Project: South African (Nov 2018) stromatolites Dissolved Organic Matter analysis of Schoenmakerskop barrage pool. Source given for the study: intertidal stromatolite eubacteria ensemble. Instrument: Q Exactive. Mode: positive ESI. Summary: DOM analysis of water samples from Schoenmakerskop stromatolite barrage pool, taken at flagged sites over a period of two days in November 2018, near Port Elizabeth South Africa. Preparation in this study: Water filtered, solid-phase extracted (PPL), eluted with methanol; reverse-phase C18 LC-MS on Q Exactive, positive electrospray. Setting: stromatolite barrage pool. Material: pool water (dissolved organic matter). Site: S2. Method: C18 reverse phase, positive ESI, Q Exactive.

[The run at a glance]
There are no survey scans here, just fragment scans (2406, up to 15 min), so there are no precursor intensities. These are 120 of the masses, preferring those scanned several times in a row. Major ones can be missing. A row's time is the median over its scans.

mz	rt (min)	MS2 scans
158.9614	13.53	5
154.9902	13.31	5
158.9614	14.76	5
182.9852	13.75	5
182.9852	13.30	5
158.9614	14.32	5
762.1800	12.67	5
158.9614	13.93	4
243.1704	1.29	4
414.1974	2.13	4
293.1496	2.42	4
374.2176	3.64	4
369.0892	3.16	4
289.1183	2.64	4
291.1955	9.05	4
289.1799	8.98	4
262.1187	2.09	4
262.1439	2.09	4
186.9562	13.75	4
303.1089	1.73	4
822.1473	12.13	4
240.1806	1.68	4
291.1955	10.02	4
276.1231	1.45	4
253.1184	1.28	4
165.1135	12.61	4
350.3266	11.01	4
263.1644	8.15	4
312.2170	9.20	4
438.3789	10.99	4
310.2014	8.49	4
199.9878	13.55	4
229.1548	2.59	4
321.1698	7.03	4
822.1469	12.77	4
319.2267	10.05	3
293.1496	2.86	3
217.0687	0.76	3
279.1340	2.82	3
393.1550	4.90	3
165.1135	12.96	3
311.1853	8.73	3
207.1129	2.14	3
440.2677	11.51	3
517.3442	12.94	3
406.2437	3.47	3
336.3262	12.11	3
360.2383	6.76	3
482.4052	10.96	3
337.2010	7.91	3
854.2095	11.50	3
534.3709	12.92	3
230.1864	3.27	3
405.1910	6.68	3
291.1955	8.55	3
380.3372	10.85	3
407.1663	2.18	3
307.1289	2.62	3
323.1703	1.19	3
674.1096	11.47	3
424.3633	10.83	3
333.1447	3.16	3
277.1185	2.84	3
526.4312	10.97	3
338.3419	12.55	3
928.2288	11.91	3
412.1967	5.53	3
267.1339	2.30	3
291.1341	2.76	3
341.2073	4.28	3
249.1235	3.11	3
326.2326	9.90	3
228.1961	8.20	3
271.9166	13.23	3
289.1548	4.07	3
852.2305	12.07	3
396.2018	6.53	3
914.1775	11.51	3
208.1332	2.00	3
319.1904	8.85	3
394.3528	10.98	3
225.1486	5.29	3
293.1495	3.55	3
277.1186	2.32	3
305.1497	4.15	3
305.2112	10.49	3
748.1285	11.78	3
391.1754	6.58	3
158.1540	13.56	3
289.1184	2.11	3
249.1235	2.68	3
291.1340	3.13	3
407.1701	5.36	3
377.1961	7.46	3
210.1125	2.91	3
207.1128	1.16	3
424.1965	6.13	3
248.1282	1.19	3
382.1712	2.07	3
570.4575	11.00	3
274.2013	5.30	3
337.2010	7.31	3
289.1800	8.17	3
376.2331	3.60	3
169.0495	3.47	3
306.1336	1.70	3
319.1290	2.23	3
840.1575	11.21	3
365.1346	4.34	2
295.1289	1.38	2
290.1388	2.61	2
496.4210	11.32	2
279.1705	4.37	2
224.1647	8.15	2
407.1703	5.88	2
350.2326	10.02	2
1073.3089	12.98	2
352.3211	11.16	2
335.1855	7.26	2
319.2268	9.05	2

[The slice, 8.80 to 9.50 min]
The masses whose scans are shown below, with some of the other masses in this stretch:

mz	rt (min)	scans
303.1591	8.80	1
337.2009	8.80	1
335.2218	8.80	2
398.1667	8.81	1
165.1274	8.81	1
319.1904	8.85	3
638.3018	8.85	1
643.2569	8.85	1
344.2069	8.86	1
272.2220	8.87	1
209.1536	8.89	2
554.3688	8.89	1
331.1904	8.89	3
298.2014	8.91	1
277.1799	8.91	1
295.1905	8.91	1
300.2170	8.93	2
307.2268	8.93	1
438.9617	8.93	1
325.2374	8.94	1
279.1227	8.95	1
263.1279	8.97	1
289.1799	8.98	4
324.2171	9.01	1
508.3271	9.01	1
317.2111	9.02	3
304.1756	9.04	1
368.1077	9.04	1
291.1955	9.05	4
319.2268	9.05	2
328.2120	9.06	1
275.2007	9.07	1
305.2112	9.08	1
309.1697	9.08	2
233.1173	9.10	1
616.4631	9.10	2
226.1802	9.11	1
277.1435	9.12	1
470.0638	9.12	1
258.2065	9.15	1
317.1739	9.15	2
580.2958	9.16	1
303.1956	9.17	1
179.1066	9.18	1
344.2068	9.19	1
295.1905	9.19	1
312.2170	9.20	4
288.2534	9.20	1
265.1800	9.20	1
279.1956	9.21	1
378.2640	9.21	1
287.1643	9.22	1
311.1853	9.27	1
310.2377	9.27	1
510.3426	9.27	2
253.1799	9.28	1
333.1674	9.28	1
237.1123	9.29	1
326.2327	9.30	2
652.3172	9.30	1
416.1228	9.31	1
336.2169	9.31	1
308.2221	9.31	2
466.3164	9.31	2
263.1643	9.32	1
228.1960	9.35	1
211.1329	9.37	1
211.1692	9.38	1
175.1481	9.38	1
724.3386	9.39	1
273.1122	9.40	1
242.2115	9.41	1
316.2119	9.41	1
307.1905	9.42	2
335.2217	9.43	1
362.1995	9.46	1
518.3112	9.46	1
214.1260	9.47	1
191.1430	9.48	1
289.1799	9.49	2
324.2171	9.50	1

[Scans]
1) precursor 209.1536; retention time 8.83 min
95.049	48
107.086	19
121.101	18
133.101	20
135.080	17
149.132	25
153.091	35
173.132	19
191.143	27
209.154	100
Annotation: The ion is C13H21O2+. Estimated probability 1.00.
Peaks:
- 95.049: C6H7O+
- 107.086: C8H11+
- 121.101: C9H13+
- 133.101: C10H13+
- 135.080: C9H11O+
- 149.132: C11H17+
- 153.091: C9H13O2+
- 173.132: C13H17+
- 191.143: C13H19O+
- 209.154: C13H21O2+ (precursor)

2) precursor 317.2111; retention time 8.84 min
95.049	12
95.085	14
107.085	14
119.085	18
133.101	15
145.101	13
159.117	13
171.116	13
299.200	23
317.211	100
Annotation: The ion is C20H29O3+. Estimated probability 1.00.
Peaks:
- 95.049: C6H7O+
- 95.085: C7H11+
- 107.085: C8H11+
- 119.085: C9H11+
- 133.101: C10H13+
- 145.101: C11H13+
- 159.117: C12H15+
- 171.116: C13H15+
- 299.200: C20H27O2+
- 317.211: C20H29O3+ (precursor)

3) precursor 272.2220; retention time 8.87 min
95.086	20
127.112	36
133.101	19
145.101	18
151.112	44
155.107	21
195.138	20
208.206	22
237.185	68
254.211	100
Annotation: The ion is C15H30NO3+. Estimated probability 1.00.
Peaks:
- 95.086: C7H11+
- 127.112: C8H15O+
- 133.101: C10H13+
- 145.101: C11H13+
- 155.107: C9H15O2+
- 195.138: C12H19O2+
- 208.206: C14H26N+
- 237.185: C15H25O2+
- 254.211: C15H28NO2+

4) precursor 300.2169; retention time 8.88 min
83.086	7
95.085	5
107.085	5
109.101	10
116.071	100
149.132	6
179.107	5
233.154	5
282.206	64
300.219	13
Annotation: Ion C16H30NO4+, likely [M+H]+ of C16H29NO4; structure open. Estimated probability 0.95. Likely class: Carboxylic acids and derivatives.
Peaks:
- 83.086: C6H11+
- 95.085: C7H11+
- 107.085: C8H11+
- 109.101: C8H13+
- 116.071: C5H10NO2+
- 149.132: C11H17+
- 233.154: C15H21O2+
- 282.206: C16H28NO3+
- 300.219: C16H30NO4+ (precursor)
Possible structures for C16H29NO4 [M+H]+ (probability):
- 3-hydroxyundecanoyl proline, CCCCCCCCC(O)CC(=O)N1CCCC1C(=O)O (in silico): 0.09
- none of these: 0.91

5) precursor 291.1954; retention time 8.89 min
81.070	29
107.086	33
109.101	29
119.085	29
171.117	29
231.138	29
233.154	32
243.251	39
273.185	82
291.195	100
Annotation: The ion is C18H27O3+. Estimated probability 0.99.
Peaks:
- 81.070: C6H9+
- 107.086: C8H11+
- 109.101: C8H13+
- 119.085: C9H11+
- 171.117: C13H15+
- 231.138: C15H19O2+
- 233.154: C15H21O2+
- 273.185: C18H25O2+
- 291.195: C18H27O3+ (precursor)

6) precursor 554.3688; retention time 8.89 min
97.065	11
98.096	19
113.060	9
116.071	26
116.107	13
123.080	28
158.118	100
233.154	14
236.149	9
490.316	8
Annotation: Ion C30H52NO8+, likely [M+H]+ of C30H51NO8; structure open. Estimated probability 0.96. Likely class: Organooxygen compounds.
Peaks:
- 97.065: C6H9O+
- 98.096: C6H12N+
- 113.060: C6H9O2+
- 116.071: C5H10NO2+
- 116.107: C6H14NO+
- 123.080: C8H11O+
- 158.118: C8H16NO2+
- 233.154: C15H21O2+
- 236.149: C10H22NO5+
- 490.316: C28H44NO6+
Possible structures (probability):
- CCC1OC(=O)C(C)=CC(C)C(OC2OC(C)CC(N(C)C)C2O)C(C)(OC)CC(C)C(=O)C(C)=CC1(C)O as [M+H]+: 0.25
- CCC1OC(=O)C(C)C(O)C(C)C(OC2OC(C)CC(N(C)C)C2O)C(C)(OC)CC(C)C(=O)C(C)=CC1(C)O as [M+H-H2O]+: 0.06
- CCC1OC(=O)C(C)C(O)C(C)C(OC2OC(C)CC(N(C)C)C2O)C(C)(OC)CC(C)=C2OC1(C)C=C2C as [M+H]+: 0.06
- CCC1OC(=O)C(C)C(=O)C(C)C(OC2OC(C)CC(N(C)C)C2O)C(C)(OC)CC(C)C(=O)C(C)=CC1C as [M+H]+ (in silico): 0.03
- none of these: 0.60

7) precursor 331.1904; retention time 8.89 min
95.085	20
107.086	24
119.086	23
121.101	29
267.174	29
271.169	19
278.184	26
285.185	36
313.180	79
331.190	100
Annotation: The ion is C20H27O4+. Estimated probability 1.00.
Peaks:
- 95.085: C7H11+
- 107.086: C8H11+
- 119.086: C9H11+
- 121.101: C9H13+
- 267.174: C19H23O+
- 271.169: C18H23O2+
- 285.185: C19H25O2+
- 313.180: C20H25O3+
- 331.190: C20H27O4+ (precursor)

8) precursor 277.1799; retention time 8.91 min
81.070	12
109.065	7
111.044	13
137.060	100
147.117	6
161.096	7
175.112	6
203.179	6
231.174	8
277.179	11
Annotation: The ion is C17H25O3+. Estimated probability 1.00.
Peaks:
- 81.070: C6H9+
- 109.065: C7H9O+
- 111.044: C6H7O2+
- 137.060: C8H9O2+
- 147.117: C11H15+
- 161.096: C11H13O+
- 175.112: C12H15O+
- 203.179: C15H23+
- 231.174: C16H23O+
- 277.179: C17H25O3+ (precursor)

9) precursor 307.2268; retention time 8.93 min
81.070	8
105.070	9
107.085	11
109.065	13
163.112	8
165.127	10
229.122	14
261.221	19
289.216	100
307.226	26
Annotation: Level 3: related to the [M+H]+ ion of 8-[3-oxo-2-[(E)-pent-2-enyl]cyclopenten-1-yl]octanoic acid, CCC=CCC1=C(CCCCCCCC(=O)O)CCC1=O, with +CH2 (+14.0157 Da). That gives C19H30O3 ([M+H]+). Treat the relationship as a lead only.
Peaks:
- 81.070: C6H9+
- 105.070: C8H9+
- 107.085: C8H11+
- 109.065: C7H9O+
- 163.112: C11H15O+
- 261.221: C18H29O+
- 289.216: C19H29O2+
- 307.226: C19H31O3+ (precursor)

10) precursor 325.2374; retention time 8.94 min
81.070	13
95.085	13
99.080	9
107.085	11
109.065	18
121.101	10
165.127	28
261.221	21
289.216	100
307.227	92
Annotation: Ion C19H33O4+, likely [M+H]+ of C19H32O4; structure open. Estimated probability 0.94.
Peaks:
- 81.070: C6H9+
- 95.085: C7H11+
- 99.080: C6H11O+
- 107.085: C8H11+
- 109.065: C7H9O+
- 121.101: C9H13+
- 165.127: C11H17O+
- 261.221: C18H29O+
- 289.216: C19H29O2+
- 307.227: C19H31O3+

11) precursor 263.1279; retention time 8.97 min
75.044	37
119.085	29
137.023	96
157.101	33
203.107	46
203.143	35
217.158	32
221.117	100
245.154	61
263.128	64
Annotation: The ion is C15H19O4+. Estimated probability 1.00.
Peaks:
- 75.044: C3H7O2+
- 119.085: C9H11+
- 137.023: C7H5O3+
- 157.101: C12H13+
- 203.107: C13H15O2+
- 221.117: C13H17O3+
- 263.128: C15H19O4+ (precursor)

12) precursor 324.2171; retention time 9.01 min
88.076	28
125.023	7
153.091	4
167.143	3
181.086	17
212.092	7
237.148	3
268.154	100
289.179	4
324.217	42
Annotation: The ion is C18H30NO4+. Estimated probability 0.99.
Peaks:
- 88.076: C4H10NO+
- 125.023: C6H5O3+
- 153.091: C9H13O2+
- 181.086: C10H13O3+
- 212.092: C10H14NO4+
- 268.154: C14H22NO4+
- 324.217: C18H30NO4+ (precursor)

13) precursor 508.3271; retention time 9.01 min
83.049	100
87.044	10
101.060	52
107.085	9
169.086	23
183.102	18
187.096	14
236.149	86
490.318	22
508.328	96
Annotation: The ion is C28H46NO7+. Estimated probability 0.99.
Peaks:
- 83.049: C5H7O+
- 87.044: C4H7O2+
- 101.060: C5H9O2+
- 107.085: C8H11+
- 169.086: C9H13O3+
- 183.102: C10H15O3+
- 187.096: C9H15O4+
- 236.149: C10H22NO5+
- 508.328: C28H46NO7+ (precursor)

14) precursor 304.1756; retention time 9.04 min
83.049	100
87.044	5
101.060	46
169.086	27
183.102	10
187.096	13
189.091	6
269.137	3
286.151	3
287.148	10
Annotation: The ion is C14H26NO6+. Estimated probability 1.00.
Peaks:
- 83.049: C5H7O+
- 87.044: C4H7O2+
- 101.060: C5H9O2+
- 169.086: C9H13O3+
- 183.102: C10H15O3+
- 187.096: C9H15O4+
- 189.091: C12H13O2+
- 287.148: C14H23O6+

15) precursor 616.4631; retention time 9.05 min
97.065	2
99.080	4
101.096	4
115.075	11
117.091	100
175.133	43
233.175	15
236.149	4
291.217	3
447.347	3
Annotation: PPG (10), CC(O)COC(C)COC(C)COC(C)COC(C)COC(C)COC(C)COC(C)COC(C)COC(C)CO or a close isomer (C30H62O11, [M+NH4]+). Estimated probability 0.95. Likely class: Organooxygen compounds.
Peaks:
- 99.080: C6H11O+
- 115.075: C6H11O2+
- 117.091: C6H13O2+
- 175.133: C9H19O3+
- 233.175: C12H25O4+
Possible structures for C30H62O11 [M+NH4]+ (probability):
- PPG (10), CC(O)COC(C)COC(C)COC(C)COC(C)COC(C)COC(C)COC(C)COC(C)COC(C)CO: 0.48
- CC(O)COC(C)COC(C)COC(C)COC(C)COCC(C)OCC(C)OCC(C)OCC(C)OCC(C)O: 0.10
- none of these: 0.42

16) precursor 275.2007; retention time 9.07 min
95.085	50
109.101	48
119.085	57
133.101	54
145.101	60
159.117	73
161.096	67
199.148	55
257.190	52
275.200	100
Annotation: The ion is C18H27O2+. Estimated probability 1.00.
Peaks:
- 95.085: C7H11+
- 109.101: C8H13+
- 119.085: C9H11+
- 133.101: C10H13+
- 145.101: C11H13+
- 159.117: C12H15+
- 161.096: C11H13O+
- 199.148: C15H19+
- 257.190: C18H25O+
- 275.200: C18H27O2+ (precursor)

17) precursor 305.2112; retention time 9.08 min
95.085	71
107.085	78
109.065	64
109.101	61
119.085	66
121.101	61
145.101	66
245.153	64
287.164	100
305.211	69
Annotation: The ion is C19H29O3+. Estimated probability 1.00.
Peaks:
- 95.085: C7H11+
- 107.085: C8H11+
- 109.065: C7H9O+
- 109.101: C8H13+
- 119.085: C9H11+
- 121.101: C9H13+
- 145.101: C11H13+
- 245.153: C16H21O2+
- 305.211: C19H29O3+ (precursor)

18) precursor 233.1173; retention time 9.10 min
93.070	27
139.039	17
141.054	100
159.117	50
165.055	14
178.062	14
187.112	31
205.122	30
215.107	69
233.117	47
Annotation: The ion is C14H17O3+. Estimated probability 1.00.
Peaks:
- 93.070: C7H9+
- 139.039: C7H7O3+
- 141.054: C7H9O3+
- 159.117: C12H15+
- 165.055: C9H9O3+
- 178.062: C10H10O3+•
- 187.112: C13H15O+
- 205.122: C13H17O2+
- 215.107: C14H15O2+
- 233.117: C14H17O3+ (precursor)

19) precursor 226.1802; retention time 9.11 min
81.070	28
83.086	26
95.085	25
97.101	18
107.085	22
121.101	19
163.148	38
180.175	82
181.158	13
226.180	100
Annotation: Level 3: related to the [M+H-H2O]+ ion of Brassylic acid, O=C(O)CCCCCCCCCCCC(=O)O, with +HN -O (-0.9840 Da). That gives C13H24NO2+. Most simply O replaced by NH (such as acid to amide), position undetermined. The formula is firmer than the structure.
Peaks:
- 81.070: C6H9+
- 83.086: C6H11+
- 95.085: C7H11+
- 97.101: C7H13+
- 107.085: C8H11+
- 121.101: C9H13+
- 163.148: C12H19+
- 180.175: C12H22N+
- 181.158: C12H21O+
- 226.180: C13H24NO2+ (precursor)

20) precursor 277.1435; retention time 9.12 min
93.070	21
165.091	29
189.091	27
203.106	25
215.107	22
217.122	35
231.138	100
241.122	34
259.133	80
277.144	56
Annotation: Ion C16H21O4+, likely [M+H]+ of C16H20O4; structure open. Estimated probability 0.79.
Peaks:
- 93.070: C7H9+
- 165.091: C10H13O2+
- 189.091: C12H13O2+
- 203.106: C13H15O2+
- 215.107: C14H15O2+
- 217.122: C14H17O2+
- 231.138: C15H19O2+
- 241.122: C16H17O2+
- 259.133: C16H19O3+
- 277.144: C16H21O4+ (precursor)
Possible structures (probability):
- CC1=C(C)C(=O)C(CCC2(C)CCC(=O)O2)=C(C)C1=O as [M+H]+: 0.21
- CC(=CCC1=C(C)C(=O)C(C)=C(C)C1=O)CCC(=O)O as [M+H]+: 0.16
- Tocopheronic acid, CC1=C(C)C(=O)C(CCC(C)(O)CCC(=O)O)=C(C)C1=O as [M+H-H2O]+: 0.07
- none of these: 0.56

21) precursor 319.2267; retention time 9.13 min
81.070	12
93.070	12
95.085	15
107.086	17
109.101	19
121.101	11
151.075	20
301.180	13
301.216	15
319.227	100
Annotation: The ion is C20H31O3+. Estimated probability 1.00.
Peaks:
- 81.070: C6H9+
- 93.070: C7H9+
- 95.085: C7H11+
- 107.086: C8H11+
- 109.101: C8H13+
- 121.101: C9H13+
- 151.075: C9H11O2+
- 301.216: C20H29O2+
- 319.227: C20H31O3+ (precursor)

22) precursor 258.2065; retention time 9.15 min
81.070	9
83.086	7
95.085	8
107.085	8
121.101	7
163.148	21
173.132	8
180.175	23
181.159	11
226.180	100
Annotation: The ion is C14H28NO3+. Estimated probability 1.00. Likely class: Fatty Acyls.
Peaks:
- 81.070: C6H9+
- 83.086: C6H11+
- 95.085: C7H11+
- 107.085: C8H11+
- 121.101: C9H13+
- 163.148: C12H19+
- 173.132: C13H17+
- 180.175: C12H22N+
- 181.159: C12H21O+
- 226.180: C13H24NO2+

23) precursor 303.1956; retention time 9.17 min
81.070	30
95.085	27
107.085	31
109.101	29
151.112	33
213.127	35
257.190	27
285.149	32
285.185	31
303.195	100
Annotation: The ion is C19H27O3+. Estimated probability 1.00.
Peaks:
- 81.070: C6H9+
- 95.085: C7H11+
- 107.085: C8H11+
- 109.101: C8H13+
- 151.112: C10H15O+
- 213.127: C15H17O+
- 257.190: C18H25O+
- 285.185: C19H25O2+
- 303.195: C19H27O3+ (precursor)

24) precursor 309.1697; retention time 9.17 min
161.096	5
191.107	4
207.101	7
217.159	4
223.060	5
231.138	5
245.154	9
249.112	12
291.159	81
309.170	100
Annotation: Ion C17H25O5+, likely [M+H]+ of C17H24O5; structure open. Estimated probability 0.97.
Peaks:
- 161.096: C11H13O+
- 191.107: C12H15O2+
- 207.101: C12H15O3+
- 217.159: C15H21O+
- 223.060: C11H11O5+
- 231.138: C15H19O2+
- 245.154: C16H21O2+
- 249.112: C14H17O4+
- 291.159: C17H23O4+
- 309.170: C17H25O5+ (precursor)

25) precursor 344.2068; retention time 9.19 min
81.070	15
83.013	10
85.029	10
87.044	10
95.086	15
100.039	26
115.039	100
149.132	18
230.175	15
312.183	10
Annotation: The ion is C17H30NO6+. Estimated probability 0.91.
Peaks:
- 81.070: C6H9+
- 83.013: C4H3O2+
- 85.029: C4H5O2+
- 87.044: C4H7O2+
- 95.086: C7H11+
- 100.039: C4H6NO2+
- 115.039: C5H7O3+
- 149.132: C11H17+
- 230.175: C12H24NO3+

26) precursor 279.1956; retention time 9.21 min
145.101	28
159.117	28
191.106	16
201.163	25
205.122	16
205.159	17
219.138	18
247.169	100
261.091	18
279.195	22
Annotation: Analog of Methyl jasmonate (CCC=CCC1C(=O)CCC1CC(=O)OC); mass difference +54.0470, +C4H6. Ion C17H27O3+, neutral C17H26O3. The scaffold is a hypothesis.
Peaks:
- 145.101: C11H13+
- 159.117: C12H15+
- 191.106: C12H15O2+
- 201.163: C15H21+
- 205.122: C13H17O2+
- 205.159: C14H21O+
- 219.138: C14H19O2+
- 247.169: C16H23O2+
- 279.195: C17H27O3+ (precursor)

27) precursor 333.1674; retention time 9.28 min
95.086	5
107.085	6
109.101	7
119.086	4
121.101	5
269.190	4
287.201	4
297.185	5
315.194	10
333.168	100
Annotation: Ion C17H26NaO5+, likely [M+Na]+ of C17H26O5; structure open. Another ion of the same compound would help confirm this. Estimated probability 0.78.
Peaks:
- 95.086: C7H11+
- 107.085: C8H11+
- 109.101: C8H13+
- 119.086: C9H11+
- 121.101: C9H13+
- 333.168: C17H26NaO5+ (precursor)

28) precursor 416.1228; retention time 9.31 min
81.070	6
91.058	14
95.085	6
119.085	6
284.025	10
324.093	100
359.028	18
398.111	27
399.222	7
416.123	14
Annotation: C24H19FN3OS+ fits the precursor's mass; [M+H]+ of C24H18FN3OS. Structure not assigned.
Peaks:
- 81.070: C6H9+
- 95.085: C7H11+
- 119.085: C9H11+
- 324.093: C21H11FN3+
- 398.111: C24H17FN3S+
- 416.123: C24H19FN3OS+ (precursor)

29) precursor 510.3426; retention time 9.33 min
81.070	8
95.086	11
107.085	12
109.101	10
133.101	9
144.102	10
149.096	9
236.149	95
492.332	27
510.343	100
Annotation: Ion C28H48NO7+, likely [M+H]+ of C28H47NO7; structure open. Estimated probability 0.85.
Peaks:
- 81.070: C6H9+
- 95.086: C7H11+
- 107.085: C8H11+
- 109.101: C8H13+
- 133.101: C10H13+
- 144.102: C7H14NO2+
- 149.096: C10H13O+
- 236.149: C10H22NO5+
- 492.332: C28H46NO6+
- 510.343: C28H48NO7+ (precursor)

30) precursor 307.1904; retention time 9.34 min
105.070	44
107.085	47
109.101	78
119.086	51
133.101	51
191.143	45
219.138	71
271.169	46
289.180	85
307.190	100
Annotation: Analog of parthenolide (C=C1C(=O)OC2C1CCC(C)=CCCC1(C)OC21); mass difference +58.0419, +C3H6O. Ion C18H27O4+, neutral C18H26O4. Treat the relationship as a lead only.
Peaks:
- 105.070: C8H9+
- 107.085: C8H11+
- 109.101: C8H13+
- 119.086: C9H11+
- 133.101: C10H13+
- 191.143: C13H19O+
- 219.138: C14H19O2+
- 271.169: C18H23O2+
- 289.180: C18H25O3+
- 307.190: C18H27O4+ (precursor)

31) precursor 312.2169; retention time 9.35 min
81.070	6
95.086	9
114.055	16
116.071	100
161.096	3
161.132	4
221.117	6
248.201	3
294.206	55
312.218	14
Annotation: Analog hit: 3-hydroxydecanoyl proline | CCCCCCCC(O)CC(=O)N1CCCC1C(=O)O | [M+H]+ | delta +26.0157 | +C2H2. Formula C17H29NO4, [M+H]+. Most simply C2H2 more (two carbons and a double bond), position undetermined. The formula is firmer than the structure.
Peaks:
- 81.070: C6H9+
- 95.086: C7H11+
- 114.055: C5H8NO2+
- 116.071: C5H10NO2+
- 161.132: C12H17+
- 248.201: C16H26NO+
- 294.206: C17H28NO3+
- 312.218: C17H30NO4+ (precursor)

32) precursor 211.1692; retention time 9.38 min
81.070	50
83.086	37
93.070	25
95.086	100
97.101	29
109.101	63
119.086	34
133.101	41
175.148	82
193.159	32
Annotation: Probably FA 13:1;O, C13H24O3, as [M+H-H2O]+. Estimated probability 0.72.
Peaks:
- 81.070: C6H9+
- 83.086: C6H11+
- 93.070: C7H9+
- 95.086: C7H11+
- 97.101: C7H13+
- 109.101: C8H13+
- 133.101: C10H13+
- 175.148: C13H19+
- 193.159: C13H21O+

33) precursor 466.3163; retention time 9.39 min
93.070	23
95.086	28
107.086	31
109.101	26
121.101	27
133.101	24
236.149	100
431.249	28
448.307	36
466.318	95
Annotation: The ion is C26H44NO6+. Estimated probability 0.99.
Peaks:
- 93.070: C7H9+
- 95.086: C7H11+
- 107.086: C8H11+
- 109.101: C8H13+
- 121.101: C9H13+
- 133.101: C10H13+
- 236.149: C10H22NO5+
- 466.318: C26H44NO6+ (precursor)

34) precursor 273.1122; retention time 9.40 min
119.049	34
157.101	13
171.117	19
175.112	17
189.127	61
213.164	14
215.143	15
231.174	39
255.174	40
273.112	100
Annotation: The ion is C16H17O4+. Estimated probability 0.98.
Peaks:
- 119.049: C8H7O+
- 157.101: C12H13+
- 171.117: C13H15+
- 175.112: C12H15O+
- 189.127: C13H17O+
- 273.112: C16H17O4+ (precursor)

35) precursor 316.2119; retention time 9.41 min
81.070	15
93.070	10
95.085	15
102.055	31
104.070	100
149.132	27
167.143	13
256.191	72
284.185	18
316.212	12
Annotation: Ion C16H30NO5+, likely [M+H]+ of C16H29NO5; structure open. Estimated probability 0.88. Likely class: Carboxylic acids and derivatives.
Peaks:
- 81.070: C6H9+
- 93.070: C7H9+
- 95.085: C7H11+
- 102.055: C4H8NO2+
- 104.070: C4H10NO2+
- 149.132: C11H17+
- 167.143: C11H19O+
- 256.191: C14H26NO3+
- 284.185: C15H26NO4+
- 316.212: C16H30NO5+ (precursor)

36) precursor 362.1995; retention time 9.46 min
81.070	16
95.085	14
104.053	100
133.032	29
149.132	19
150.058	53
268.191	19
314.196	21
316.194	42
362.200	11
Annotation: Ion C17H32NO5S+, likely [M+H]+ of C17H31NO5S; structure open. Estimated probability 0.98.
Peaks:
- 81.070: C6H9+
- 95.085: C7H11+
- 104.053: C4H10NS+
- 133.032: C5H9O2S+
- 149.132: C11H17+
- 150.058: C5H12NO2S+
- 268.191: C15H26NO3+
- 314.196: C16H28NO5+
- 316.194: C16H30NO3S+
- 362.200: C17H32NO5S+ (precursor)

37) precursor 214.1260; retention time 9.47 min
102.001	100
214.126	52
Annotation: Likely Octhilinone, CCCCCCCCn1sccc1=O (C11H19NOS, [M+H]+). A better scan would help confirm this. Estimated probability 0.86.
Peaks:
- 102.001: C3H4NOS+
- 214.126: C11H20NOS+ (precursor)
Possible structures for C11H19NOS [M+H]+ (probability):
- Octhilinone, CCCCCCCCn1sccc1=O: 0.86
- none of these: 0.14

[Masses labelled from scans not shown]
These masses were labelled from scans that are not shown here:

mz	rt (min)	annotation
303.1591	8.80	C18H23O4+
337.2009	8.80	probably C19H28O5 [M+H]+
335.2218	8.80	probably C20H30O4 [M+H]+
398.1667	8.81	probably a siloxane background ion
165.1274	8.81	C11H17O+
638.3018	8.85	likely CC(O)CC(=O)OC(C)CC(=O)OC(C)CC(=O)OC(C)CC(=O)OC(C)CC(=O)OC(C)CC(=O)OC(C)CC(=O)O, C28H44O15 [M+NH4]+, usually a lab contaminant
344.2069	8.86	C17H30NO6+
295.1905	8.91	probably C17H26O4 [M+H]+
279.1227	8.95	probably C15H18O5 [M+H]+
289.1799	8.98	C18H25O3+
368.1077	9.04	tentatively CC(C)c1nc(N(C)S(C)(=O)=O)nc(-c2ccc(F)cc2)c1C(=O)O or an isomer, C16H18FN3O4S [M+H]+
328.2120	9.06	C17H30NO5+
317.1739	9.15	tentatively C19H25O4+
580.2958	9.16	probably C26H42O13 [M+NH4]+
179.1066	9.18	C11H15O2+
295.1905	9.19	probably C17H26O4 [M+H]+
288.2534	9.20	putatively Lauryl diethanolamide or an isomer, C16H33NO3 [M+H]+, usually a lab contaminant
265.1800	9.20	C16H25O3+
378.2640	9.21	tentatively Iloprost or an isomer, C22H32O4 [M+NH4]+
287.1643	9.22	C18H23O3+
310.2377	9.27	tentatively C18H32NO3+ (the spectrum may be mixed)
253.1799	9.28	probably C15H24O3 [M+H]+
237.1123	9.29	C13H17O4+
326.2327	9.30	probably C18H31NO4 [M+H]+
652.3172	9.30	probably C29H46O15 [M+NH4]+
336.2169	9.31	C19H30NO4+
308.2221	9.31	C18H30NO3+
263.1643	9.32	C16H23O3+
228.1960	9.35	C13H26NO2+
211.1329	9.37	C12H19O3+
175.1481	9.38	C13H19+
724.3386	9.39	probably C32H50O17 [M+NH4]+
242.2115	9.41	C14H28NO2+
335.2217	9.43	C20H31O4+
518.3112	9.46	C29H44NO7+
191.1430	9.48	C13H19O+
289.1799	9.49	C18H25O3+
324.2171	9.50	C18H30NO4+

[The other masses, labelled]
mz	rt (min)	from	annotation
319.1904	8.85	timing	probably [M+H-H2O]+ of the molecule that gives 337.2009 (C19H28O5)
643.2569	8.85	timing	probably [M+Na]+ of the molecule that gives 638.3018 (C28H44O15), usually a lab contaminant
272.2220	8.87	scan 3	C15H30NO3+
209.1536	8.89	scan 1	C13H21O2+
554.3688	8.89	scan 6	probably C30H51NO8 [M+H]+
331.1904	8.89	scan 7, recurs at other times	C20H27O4+ (perhaps background, or a peak's tail)
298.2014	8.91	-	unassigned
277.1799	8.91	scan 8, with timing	probably [M+H-H2O]+ of the molecule that gives 295.1905 (C17H26O4)
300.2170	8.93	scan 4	probably C16H29NO4 [M+H]+
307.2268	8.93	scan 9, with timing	probably [M+H-H2O]+ of the molecule that gives 325.2374 (C19H32O4)
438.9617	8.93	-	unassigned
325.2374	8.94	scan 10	probably C19H32O4 [M+H]+
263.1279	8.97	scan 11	C15H19O4+
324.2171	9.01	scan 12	C18H30NO4+
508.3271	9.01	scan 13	C28H46NO7+
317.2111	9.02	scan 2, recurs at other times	C20H29O3+ (perhaps background, or a peak's tail)
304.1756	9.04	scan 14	C14H26NO6+
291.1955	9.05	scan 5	C18H27O3+
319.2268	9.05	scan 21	C20H31O3+
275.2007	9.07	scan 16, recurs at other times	C18H27O2+ (perhaps background, or a peak's tail)
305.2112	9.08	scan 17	C19H29O3+
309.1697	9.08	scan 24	probably C17H24O5 [M+H]+
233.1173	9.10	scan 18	C14H17O3+
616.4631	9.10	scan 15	PPG (10) or an isomer, C30H62O11 [M+NH4]+, usually a lab contaminant
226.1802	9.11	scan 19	C13H24NO2+
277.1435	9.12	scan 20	probably C16H20O4 [M+H]+
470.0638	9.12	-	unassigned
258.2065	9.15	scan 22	C14H28NO3+
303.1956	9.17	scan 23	C19H27O3+
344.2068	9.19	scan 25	C17H30NO6+
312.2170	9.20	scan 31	probably C17H29NO4 [M+H]+
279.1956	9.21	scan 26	C17H27O3+
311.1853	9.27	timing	probably [M+H]+ of the molecule that gives 333.1674 (C17H26O5)
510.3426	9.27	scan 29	probably C28H47NO7 [M+H]+
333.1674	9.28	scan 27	probably C17H26O5 [M+Na]+
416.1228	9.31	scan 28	probably C24H18FN3OS [M+H]+
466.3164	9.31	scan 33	C26H44NO6+
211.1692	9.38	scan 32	likely FA 13:1;O, C13H24O3 [M+H-H2O]+
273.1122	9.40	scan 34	C16H17O4+
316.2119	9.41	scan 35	probably C16H29NO5 [M+H]+
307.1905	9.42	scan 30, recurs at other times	C18H27O4+ (perhaps background, or a peak's tail)
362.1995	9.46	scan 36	probably C17H31NO5S [M+H]+
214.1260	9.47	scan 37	likely Octhilinone, C11H19NOS [M+H]+, usually a lab contaminant

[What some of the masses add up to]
- At 8.80 min, 2 masses probably come from one molecule, C19H28O5: 337.2009 [M+H]+ and 319.1904 [M+H-H2O]+.
- At 8.85 min, 2 masses probably come from one molecule, likely CC(O)CC(=O)OC(C)CC(=O)OC(C)CC(=O)OC(C)CC(=O)OC(C)CC(=O)OC(C)CC(=O)OC(C)CC(=O)O (C28H44O15), usually a lab contaminant: 638.3018 [M+NH4]+ and 643.2569 [M+Na]+.
- At 8.91 min, 2 masses probably come from one molecule, C17H26O4: 295.1905 [M+H]+ and 277.1799 [M+H-H2O]+.
- At 8.94 min, 2 masses probably come from one molecule, C19H32O4: 325.2374 [M+H]+ and 307.2268 [M+H-H2O]+.
- At 9.28 min, 2 masses probably come from one molecule, C17H26O5: 333.1674 [M+Na]+ and 311.1853 [M+H]+.